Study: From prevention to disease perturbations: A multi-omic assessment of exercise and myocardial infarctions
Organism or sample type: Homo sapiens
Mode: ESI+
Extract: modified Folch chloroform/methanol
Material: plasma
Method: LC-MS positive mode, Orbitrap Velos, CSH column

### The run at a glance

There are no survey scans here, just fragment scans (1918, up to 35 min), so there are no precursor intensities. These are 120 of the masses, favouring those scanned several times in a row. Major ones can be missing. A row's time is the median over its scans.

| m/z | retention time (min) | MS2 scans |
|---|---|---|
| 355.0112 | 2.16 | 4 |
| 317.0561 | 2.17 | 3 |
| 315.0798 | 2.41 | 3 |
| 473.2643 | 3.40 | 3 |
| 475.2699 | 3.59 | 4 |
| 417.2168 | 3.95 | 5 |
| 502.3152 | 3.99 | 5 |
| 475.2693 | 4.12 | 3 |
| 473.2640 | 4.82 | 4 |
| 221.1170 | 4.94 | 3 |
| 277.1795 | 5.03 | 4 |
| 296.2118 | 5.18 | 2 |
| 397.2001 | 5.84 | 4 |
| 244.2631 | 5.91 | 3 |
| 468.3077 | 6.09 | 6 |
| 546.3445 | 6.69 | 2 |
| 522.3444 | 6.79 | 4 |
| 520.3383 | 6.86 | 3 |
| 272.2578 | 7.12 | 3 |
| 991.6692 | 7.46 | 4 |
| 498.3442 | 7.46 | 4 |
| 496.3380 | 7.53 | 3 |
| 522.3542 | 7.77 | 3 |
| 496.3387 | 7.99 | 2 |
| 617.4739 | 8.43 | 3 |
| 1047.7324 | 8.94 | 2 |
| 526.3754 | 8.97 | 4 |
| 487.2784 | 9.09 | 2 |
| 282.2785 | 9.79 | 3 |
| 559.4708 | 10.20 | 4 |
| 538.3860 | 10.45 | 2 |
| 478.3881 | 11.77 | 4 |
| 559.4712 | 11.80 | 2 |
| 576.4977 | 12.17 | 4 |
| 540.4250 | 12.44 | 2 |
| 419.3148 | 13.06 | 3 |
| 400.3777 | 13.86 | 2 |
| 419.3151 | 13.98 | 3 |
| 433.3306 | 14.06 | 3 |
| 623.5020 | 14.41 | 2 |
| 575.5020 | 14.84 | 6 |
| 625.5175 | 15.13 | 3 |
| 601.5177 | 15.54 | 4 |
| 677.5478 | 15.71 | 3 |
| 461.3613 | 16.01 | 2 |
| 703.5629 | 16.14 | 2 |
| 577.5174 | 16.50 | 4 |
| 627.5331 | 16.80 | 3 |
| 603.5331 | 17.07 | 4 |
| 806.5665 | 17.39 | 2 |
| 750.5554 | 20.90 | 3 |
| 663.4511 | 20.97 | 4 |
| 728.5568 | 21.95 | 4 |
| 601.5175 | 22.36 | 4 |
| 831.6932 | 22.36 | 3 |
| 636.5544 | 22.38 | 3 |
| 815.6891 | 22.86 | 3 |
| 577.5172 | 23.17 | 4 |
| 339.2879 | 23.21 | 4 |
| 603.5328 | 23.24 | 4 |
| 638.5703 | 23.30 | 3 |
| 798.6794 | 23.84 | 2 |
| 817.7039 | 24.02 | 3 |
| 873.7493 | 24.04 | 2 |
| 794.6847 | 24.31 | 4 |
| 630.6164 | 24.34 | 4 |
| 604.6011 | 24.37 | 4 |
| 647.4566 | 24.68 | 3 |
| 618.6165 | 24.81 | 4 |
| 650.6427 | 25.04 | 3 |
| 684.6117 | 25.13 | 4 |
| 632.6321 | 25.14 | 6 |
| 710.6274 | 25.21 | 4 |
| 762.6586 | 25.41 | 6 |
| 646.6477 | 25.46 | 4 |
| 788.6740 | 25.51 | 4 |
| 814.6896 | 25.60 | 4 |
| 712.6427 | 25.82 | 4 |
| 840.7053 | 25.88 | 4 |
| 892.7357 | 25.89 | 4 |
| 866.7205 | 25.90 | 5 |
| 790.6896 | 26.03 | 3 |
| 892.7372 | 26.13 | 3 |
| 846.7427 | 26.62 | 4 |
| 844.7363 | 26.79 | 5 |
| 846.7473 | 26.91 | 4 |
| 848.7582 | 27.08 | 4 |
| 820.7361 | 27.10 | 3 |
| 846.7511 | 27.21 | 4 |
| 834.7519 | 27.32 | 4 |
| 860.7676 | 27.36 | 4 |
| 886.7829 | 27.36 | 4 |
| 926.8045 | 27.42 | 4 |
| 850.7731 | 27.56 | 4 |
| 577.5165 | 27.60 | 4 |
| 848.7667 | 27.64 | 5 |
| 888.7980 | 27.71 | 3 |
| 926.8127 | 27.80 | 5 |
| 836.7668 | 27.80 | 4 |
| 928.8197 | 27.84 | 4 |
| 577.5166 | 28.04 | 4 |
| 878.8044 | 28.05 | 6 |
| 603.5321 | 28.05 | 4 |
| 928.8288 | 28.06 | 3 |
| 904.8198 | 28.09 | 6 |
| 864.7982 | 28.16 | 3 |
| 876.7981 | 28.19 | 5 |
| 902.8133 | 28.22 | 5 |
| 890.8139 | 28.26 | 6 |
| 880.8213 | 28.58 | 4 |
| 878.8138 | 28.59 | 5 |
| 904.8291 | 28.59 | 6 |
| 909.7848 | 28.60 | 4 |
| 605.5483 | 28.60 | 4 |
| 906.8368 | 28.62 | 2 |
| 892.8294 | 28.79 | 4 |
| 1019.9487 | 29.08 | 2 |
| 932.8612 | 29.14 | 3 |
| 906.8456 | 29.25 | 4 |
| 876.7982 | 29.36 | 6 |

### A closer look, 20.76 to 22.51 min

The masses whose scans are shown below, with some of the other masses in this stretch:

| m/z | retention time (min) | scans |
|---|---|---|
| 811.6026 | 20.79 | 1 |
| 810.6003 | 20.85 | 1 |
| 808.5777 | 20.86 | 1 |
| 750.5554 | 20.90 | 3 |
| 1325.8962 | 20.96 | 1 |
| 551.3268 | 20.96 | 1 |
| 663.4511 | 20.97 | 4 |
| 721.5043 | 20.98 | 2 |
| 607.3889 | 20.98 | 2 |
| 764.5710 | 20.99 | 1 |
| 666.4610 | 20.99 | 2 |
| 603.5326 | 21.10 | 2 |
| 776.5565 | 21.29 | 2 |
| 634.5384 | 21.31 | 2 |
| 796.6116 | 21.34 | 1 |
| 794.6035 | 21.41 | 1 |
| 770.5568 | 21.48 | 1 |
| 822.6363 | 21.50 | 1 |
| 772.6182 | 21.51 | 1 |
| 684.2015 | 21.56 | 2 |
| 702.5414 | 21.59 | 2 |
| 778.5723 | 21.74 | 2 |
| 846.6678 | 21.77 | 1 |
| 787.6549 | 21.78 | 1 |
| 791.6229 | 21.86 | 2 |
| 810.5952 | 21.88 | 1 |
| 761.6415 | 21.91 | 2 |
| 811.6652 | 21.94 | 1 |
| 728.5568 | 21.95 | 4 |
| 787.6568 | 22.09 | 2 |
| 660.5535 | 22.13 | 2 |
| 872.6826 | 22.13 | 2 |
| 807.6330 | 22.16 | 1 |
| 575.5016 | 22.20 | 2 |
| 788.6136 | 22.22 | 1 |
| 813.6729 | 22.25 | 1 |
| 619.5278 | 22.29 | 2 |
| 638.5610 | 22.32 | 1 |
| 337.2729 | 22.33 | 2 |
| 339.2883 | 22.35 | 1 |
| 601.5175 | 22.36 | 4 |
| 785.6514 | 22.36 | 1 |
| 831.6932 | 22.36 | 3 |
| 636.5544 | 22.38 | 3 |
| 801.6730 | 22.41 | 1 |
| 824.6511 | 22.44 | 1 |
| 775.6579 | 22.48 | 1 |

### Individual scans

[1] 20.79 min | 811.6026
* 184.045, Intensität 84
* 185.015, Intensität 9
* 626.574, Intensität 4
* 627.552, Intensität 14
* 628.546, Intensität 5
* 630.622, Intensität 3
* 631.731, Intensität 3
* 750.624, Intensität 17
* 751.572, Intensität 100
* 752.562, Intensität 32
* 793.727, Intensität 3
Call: Tentative composition C46H85NO8P+. What was isolated is the M+1 isotope of that ion.

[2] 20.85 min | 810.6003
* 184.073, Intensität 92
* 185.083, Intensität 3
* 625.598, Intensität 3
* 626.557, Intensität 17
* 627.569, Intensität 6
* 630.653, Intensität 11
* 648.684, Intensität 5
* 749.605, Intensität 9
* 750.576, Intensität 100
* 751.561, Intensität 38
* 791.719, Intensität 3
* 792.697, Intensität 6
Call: [M+H]+ of PC 38:4, C46H84NO8P (rule-based lipid annotation). Only the total of carbons and double bonds is known.
Annotated peaks:
751.561: C44H80O7P+ loss of C2H5NO
630.653: C43H84NO+
627.569: C42H75O3+
184.073: C5H15NO4P+

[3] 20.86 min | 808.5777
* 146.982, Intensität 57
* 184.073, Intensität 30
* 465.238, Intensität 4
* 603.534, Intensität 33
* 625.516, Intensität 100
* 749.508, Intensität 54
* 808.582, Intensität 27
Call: Tentative composition C44H84NNaO8P+. Estimated probability 0.64. Class: Glycerophospholipids.
Annotated peaks:
808.582: C44H84NNaO8P+ (precursor)
749.508: C41H75NaO8P+ loss of C3H9N
465.238: C23H39NaO6P+
146.982: C2H5NaO4P+

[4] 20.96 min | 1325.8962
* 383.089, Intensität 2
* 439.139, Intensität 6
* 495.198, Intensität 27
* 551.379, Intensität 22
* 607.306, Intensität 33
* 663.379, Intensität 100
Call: Tentative composition C84H127O8P2+. Another ion of the same compound would help confirm this. Much of the strong signal is not assigned to this ion.

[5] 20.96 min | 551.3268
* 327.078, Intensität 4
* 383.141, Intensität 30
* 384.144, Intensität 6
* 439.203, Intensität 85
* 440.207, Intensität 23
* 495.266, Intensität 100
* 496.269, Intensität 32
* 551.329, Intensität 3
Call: Ion C34H48O4P+, likely [M+H]+ of C34H47O4P; structure open. Estimated probability 0.73.
Structure candidates for C34H47O4P [M+H]+, most likely first:
bis(2,4-ditert-butylphenyl) phenyl phosphate, CC(C)(C)c1ccc(OP(=O)(Oc2ccccc2)Oc2ccc(C(C)(C)C)cc2C(C)(C)C)c(C(C)(C)C)c1, p=0.28
CC(C)(C)c1ccc(OP(=O)(Oc2ccc(C(C)(C)C)cc2)Oc2ccc(C(C)(C)C)cc2C(C)(C)C)cc1 (in silico), p=0.03
other, p=0.69
Annotated peaks:
551.329: C34H48O4P+ (precursor)
495.266: C30H40O4P+ loss of C4H8
439.203: C26H32O4P+
383.141: C22H24O4P+
327.078: C18H16O4P+

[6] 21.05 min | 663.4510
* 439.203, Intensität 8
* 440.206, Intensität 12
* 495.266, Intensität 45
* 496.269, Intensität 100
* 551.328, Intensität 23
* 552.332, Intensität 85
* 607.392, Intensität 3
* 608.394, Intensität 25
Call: Likely Tris(2,4-di-tert-butylphenyl)phosphate, CC(C)(C)c1ccc(OP(=O)(Oc2ccc(C(C)(C)C)cc2C(C)(C)C)Oc2ccc(C(C)(C)C)cc2C(C)(C)C)c(C(C)(C)C)c1 (C42H63O4P, [M+H]+).

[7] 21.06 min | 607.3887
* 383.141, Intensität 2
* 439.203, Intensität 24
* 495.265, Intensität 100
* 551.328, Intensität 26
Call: Ion C38H56O4P+, likely [M+H]+ of C38H55O4P; structure open. Estimated probability 0.88. Class: Organic phosphoric acids and derivatives.
Structure candidates for C38H55O4P [M+H]+, most likely first:
CC(C)(C)c1ccc(OP(=O)(Oc2ccc(C(C)(C)C)cc2C(C)(C)C)Oc2ccc(C(C)(C)C)cc2C(C)(C)C)cc1 (in silico), p=0.16
(2-tert-butylphenyl) bis(2,4-ditert-butylphenyl) phosphate, CC(C)(C)c1ccc(OP(=O)(Oc2ccccc2C(C)(C)C)Oc2ccc(C(C)(C)C)cc2C(C)(C)C)c(C(C)(C)C)c1, p=0.04
other, p=0.80
Annotated peaks:
551.328: C34H48O4P+ loss of C4H8
495.265: C30H40O4P+
439.203: C26H32O4P+

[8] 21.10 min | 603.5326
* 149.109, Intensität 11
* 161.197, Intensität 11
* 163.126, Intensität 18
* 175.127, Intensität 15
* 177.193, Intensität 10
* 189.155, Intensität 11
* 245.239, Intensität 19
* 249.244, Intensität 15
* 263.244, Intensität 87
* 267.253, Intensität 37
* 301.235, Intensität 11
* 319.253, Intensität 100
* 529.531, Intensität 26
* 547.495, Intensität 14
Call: Tentative composition C39H71O4+. A better scan would help confirm this. Much of the strong signal is not assigned to this ion.

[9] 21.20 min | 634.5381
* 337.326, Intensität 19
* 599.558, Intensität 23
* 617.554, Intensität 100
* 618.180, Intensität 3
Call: Tentative composition C39H72NO5+. Much of the strong signal is not assigned to this ion.

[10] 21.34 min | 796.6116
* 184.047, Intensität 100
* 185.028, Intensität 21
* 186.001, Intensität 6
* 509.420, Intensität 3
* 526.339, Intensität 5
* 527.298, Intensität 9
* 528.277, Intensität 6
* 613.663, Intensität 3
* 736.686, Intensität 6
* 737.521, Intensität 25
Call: Tentative composition C46H85NO7P+. What was isolated is the M+2 isotope of that ion.

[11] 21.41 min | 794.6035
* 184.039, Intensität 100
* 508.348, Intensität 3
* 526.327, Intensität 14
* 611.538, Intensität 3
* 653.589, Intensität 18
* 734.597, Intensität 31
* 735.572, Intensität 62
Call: Tentative composition C46H85NO7P+. A better scan would help confirm this. Estimated probability 0.71.
Annotated peaks:
734.597: C45H83O5P+•
184.039: C11H6NO2+

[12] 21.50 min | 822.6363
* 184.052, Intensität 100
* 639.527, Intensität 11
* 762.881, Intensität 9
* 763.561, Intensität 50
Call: Probably PC O-40:5, C48H88NO7P, as [M+H]+. A better scan would help confirm this. Estimated probability 0.75.
Annotated peaks:
763.561: C45H80O7P+ loss of C3H9N

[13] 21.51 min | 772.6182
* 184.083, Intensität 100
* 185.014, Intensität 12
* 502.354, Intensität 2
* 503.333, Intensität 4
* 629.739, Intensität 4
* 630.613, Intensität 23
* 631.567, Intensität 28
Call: Tentative composition C44H87NO7P+. A better scan would help confirm this. Much of the strong signal is not assigned to this ion.

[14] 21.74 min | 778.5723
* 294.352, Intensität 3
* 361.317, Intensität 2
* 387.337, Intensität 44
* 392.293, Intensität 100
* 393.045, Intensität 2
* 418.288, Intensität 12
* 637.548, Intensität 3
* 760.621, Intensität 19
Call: Tentative composition C45H81NO7P+. Estimated probability 0.64.

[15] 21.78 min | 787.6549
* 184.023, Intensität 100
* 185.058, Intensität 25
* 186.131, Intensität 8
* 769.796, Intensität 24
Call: Tentative composition C45H90N2O6P+. What was isolated is the M+2 isotope of that ion.

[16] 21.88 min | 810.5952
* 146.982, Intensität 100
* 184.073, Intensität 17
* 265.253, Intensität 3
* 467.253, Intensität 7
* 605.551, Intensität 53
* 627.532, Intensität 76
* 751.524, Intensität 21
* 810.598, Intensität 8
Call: Ion formula C44H86NNaO8P+; adduct and structure open. A better scan would help confirm this. Estimated probability 0.92.
Annotated peaks:
810.598: C44H86NNaO8P+ (precursor)
751.524: C41H77NaO8P+ loss of C3H9N
605.551: C39H73O4+
467.253: C23H41NaO6P+
146.982: C2H5NaO4P+

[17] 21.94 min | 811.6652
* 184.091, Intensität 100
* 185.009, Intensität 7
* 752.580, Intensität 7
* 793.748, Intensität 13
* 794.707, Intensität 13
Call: Tentative composition C47H92N2O6P+. A better scan would help confirm this. Much of the strong signal is not assigned to this ion.

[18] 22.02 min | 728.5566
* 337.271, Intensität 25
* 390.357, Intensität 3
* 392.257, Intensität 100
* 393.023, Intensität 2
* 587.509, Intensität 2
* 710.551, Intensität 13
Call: Tentative composition C41H79NO7P+. Estimated probability 0.85.
Annotated peaks:
392.257: C26H34NO2+

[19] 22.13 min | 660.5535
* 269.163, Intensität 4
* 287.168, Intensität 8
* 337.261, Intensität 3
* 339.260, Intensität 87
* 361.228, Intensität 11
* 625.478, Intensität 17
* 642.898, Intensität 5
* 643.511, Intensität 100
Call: Ion formula C41H74NO5+; adduct and structure open. A better scan would help confirm this.

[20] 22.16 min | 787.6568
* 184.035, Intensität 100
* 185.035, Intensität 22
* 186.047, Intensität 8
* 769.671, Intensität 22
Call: Tentative composition C45H90N2O6P+. What was isolated is the M+2 isotope of that ion.

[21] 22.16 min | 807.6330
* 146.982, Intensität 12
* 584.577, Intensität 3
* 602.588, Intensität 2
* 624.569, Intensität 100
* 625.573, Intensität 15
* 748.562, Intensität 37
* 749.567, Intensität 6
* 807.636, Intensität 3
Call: A weak lead: SM 40:2;O2, C45H89N2O6P, [M+Na]+. Estimated probability 0.50.
Annotated peaks:
807.636: C45H89N2NaO6P+ (precursor)
748.562: C42H80NNaO6P+ loss of C3H9N
146.982: C2H5NaO4P+

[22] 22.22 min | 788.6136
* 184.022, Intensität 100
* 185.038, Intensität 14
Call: Tentative composition C44H87NO8P+.

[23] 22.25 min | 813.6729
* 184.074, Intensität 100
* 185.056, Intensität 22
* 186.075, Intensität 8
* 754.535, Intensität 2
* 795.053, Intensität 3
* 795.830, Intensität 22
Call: Tentative composition C47H92N2O6P+. What was isolated is the M+2 isotope of that ion.

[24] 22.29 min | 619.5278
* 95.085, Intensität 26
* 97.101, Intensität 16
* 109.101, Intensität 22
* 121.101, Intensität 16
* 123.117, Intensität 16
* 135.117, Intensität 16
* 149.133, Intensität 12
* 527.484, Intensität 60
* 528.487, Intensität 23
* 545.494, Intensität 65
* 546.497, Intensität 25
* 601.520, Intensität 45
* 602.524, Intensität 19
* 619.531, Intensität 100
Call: Tentative composition C39H71O5+.
Annotated peaks:
619.531: C39H71O5+ (precursor)
601.520: C39H69O4+ loss of H2O
545.494: C36H65O3+ loss of C3H6O2
527.484: C36H63O2+ loss of C3H8O3
149.133: C11H17+
135.117: C10H15+
123.117: C9H15+
121.101: C9H13+
109.101: C8H13+
97.101: C7H13+
95.085: C7H11+

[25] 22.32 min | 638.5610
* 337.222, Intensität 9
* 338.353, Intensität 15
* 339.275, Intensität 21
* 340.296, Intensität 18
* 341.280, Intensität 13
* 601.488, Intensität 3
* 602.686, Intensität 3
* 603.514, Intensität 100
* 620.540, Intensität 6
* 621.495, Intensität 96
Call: Tentative composition C39H74NO5+. What was isolated is the M+2 isotope of that ion.

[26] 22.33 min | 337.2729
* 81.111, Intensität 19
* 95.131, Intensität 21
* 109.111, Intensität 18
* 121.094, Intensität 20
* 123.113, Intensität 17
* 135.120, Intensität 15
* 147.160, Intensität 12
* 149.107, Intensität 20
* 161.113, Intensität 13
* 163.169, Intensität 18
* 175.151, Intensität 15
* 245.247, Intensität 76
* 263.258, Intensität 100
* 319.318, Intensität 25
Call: Tentative composition C21H37O3+. Much of the strong signal is not assigned to this ion.

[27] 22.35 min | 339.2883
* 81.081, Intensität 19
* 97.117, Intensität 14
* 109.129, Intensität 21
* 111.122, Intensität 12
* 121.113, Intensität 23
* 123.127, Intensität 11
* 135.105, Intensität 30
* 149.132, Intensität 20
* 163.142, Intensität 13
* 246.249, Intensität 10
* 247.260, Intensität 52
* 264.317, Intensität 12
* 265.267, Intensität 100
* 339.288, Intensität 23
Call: Ion formula C21H39O3+; adduct and structure open. A better scan would help confirm this. Much of the strong signal is not assigned to this ion.

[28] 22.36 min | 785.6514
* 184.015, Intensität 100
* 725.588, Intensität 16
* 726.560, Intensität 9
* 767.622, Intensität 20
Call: Tentative composition C45H90N2O6P+. Estimated probability 0.56.
Annotated peaks:
184.015: C7H7NO3P+

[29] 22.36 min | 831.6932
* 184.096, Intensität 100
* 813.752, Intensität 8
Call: Ion C47H96N2O7P+, likely [M+H]+ of C47H95N2O7P; structure open. A better scan would help confirm this. Estimated probability 0.78.
Annotated peaks:
184.096: C9H14NO3+

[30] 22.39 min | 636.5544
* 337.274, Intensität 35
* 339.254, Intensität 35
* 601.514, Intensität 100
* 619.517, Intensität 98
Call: Tentative composition C39H74NO5+.

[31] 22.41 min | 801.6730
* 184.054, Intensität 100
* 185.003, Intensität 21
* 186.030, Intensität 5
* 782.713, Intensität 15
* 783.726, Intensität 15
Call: Tentative composition C46H92N2O6P+. What was isolated is the M+2 isotope of that ion.

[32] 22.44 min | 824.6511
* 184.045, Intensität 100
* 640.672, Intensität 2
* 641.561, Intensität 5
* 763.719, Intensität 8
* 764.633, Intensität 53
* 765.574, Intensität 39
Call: Tentative composition C48H91NO7P+. A better scan would help confirm this.

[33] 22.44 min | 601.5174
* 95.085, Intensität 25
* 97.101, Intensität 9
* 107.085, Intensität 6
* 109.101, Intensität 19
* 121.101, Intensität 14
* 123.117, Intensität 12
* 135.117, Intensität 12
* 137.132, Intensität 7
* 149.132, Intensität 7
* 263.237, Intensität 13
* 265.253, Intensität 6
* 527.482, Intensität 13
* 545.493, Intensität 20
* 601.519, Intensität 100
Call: Tentative composition C39H69O4+. Estimated probability 0.85.
Annotated peaks:
601.519: C39H69O4+ (precursor)
545.493: C36H65O3+ loss of C3H4O
527.482: C36H63O2+ loss of C3H6O2
265.253: C18H33O+
263.237: C18H31O+
149.132: C11H17+
137.132: C10H17+
135.117: C10H15+
123.117: C9H15+
121.101: C9H13+
109.101: C8H13+
107.085: C8H11+
97.101: C7H13+
95.085: C7H11+

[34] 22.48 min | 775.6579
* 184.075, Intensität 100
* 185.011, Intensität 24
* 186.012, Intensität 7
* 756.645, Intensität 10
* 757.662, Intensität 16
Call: Probably SM 39:1;O2, C44H89N2O6P, as [M+H]+. What was isolated is the M+2 isotope of that ion. Estimated probability 0.71.

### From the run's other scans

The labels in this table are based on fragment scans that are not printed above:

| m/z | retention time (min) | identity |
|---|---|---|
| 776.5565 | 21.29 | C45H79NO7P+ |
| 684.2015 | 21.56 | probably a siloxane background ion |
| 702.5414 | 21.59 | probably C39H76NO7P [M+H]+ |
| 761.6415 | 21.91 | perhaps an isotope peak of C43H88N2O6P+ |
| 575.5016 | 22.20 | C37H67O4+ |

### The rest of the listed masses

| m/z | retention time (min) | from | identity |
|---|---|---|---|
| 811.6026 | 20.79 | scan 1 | perhaps an isotope peak of C46H85NO8P+ |
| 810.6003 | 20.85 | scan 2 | PC 38:4, C46H84NO8P [M+H]+ |
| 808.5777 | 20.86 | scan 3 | tentatively C44H84NNaO8P+ |
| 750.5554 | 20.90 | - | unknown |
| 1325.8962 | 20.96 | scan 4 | tentatively C84H127O8P2+ (the spectrum may be mixed) |
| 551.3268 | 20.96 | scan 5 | probably C34H47O4P [M+H]+ |
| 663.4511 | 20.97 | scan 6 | likely Tris(2,4-di-tert-butylphenyl)phosphate, C42H63O4P [M+H]+, usually a lab contaminant |
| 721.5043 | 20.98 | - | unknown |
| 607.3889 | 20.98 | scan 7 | probably C38H55O4P [M+H]+ |
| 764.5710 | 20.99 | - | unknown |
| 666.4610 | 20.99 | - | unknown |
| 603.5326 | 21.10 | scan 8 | tentatively C39H71O4+ (the spectrum may be mixed) |
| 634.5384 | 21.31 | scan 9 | tentatively C39H72NO5+ (the spectrum may be mixed) |
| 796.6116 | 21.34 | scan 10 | perhaps an isotope peak of C46H85NO7P+ |
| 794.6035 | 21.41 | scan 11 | tentatively C46H85NO7P+ |
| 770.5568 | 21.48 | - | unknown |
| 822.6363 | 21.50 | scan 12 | likely PC O-40:5, C48H88NO7P [M+H]+ |
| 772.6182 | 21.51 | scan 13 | tentatively C44H87NO7P+ (the spectrum may be mixed) |
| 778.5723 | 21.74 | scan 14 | tentatively C45H81NO7P+ |
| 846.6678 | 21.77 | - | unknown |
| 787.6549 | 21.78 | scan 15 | perhaps an isotope peak of C45H90N2O6P+ |
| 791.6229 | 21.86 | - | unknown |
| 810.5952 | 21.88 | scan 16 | probably C44H86NNaO8P+ |
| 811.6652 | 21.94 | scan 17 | tentatively C47H92N2O6P+ (the spectrum may be mixed) |
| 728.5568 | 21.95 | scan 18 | tentatively C41H79NO7P+ |
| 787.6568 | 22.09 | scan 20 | perhaps an isotope peak of C45H90N2O6P+ |
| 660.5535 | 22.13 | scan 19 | probably C41H74NO5+ |
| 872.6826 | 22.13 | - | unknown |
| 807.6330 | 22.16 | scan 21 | tentatively SM 40:2;O2, C45H89N2O6P [M+Na]+ |
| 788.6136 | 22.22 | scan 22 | tentatively C44H87NO8P+ |
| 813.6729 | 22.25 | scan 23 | perhaps an isotope peak of C47H92N2O6P+ |
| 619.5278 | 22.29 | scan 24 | tentatively C39H71O5+ |
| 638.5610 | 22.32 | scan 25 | perhaps an isotope peak of C39H74NO5+ |
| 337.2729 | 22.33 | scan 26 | tentatively C21H37O3+ (the spectrum may be mixed) |
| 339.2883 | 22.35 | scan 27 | probably C21H39O3+ (the spectrum may be mixed) |
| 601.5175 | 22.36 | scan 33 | tentatively C39H69O4+ |
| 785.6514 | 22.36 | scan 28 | tentatively C45H90N2O6P+ |
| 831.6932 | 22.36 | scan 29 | probably C47H95N2O7P [M+H]+ |
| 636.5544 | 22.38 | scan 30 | tentatively C39H74NO5+ |
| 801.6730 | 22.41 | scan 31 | perhaps an isotope peak of C46H92N2O6P+ |
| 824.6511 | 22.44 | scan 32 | tentatively C48H91NO7P+ |
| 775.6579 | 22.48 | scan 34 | perhaps an isotope peak of C44H90N2O6P+ |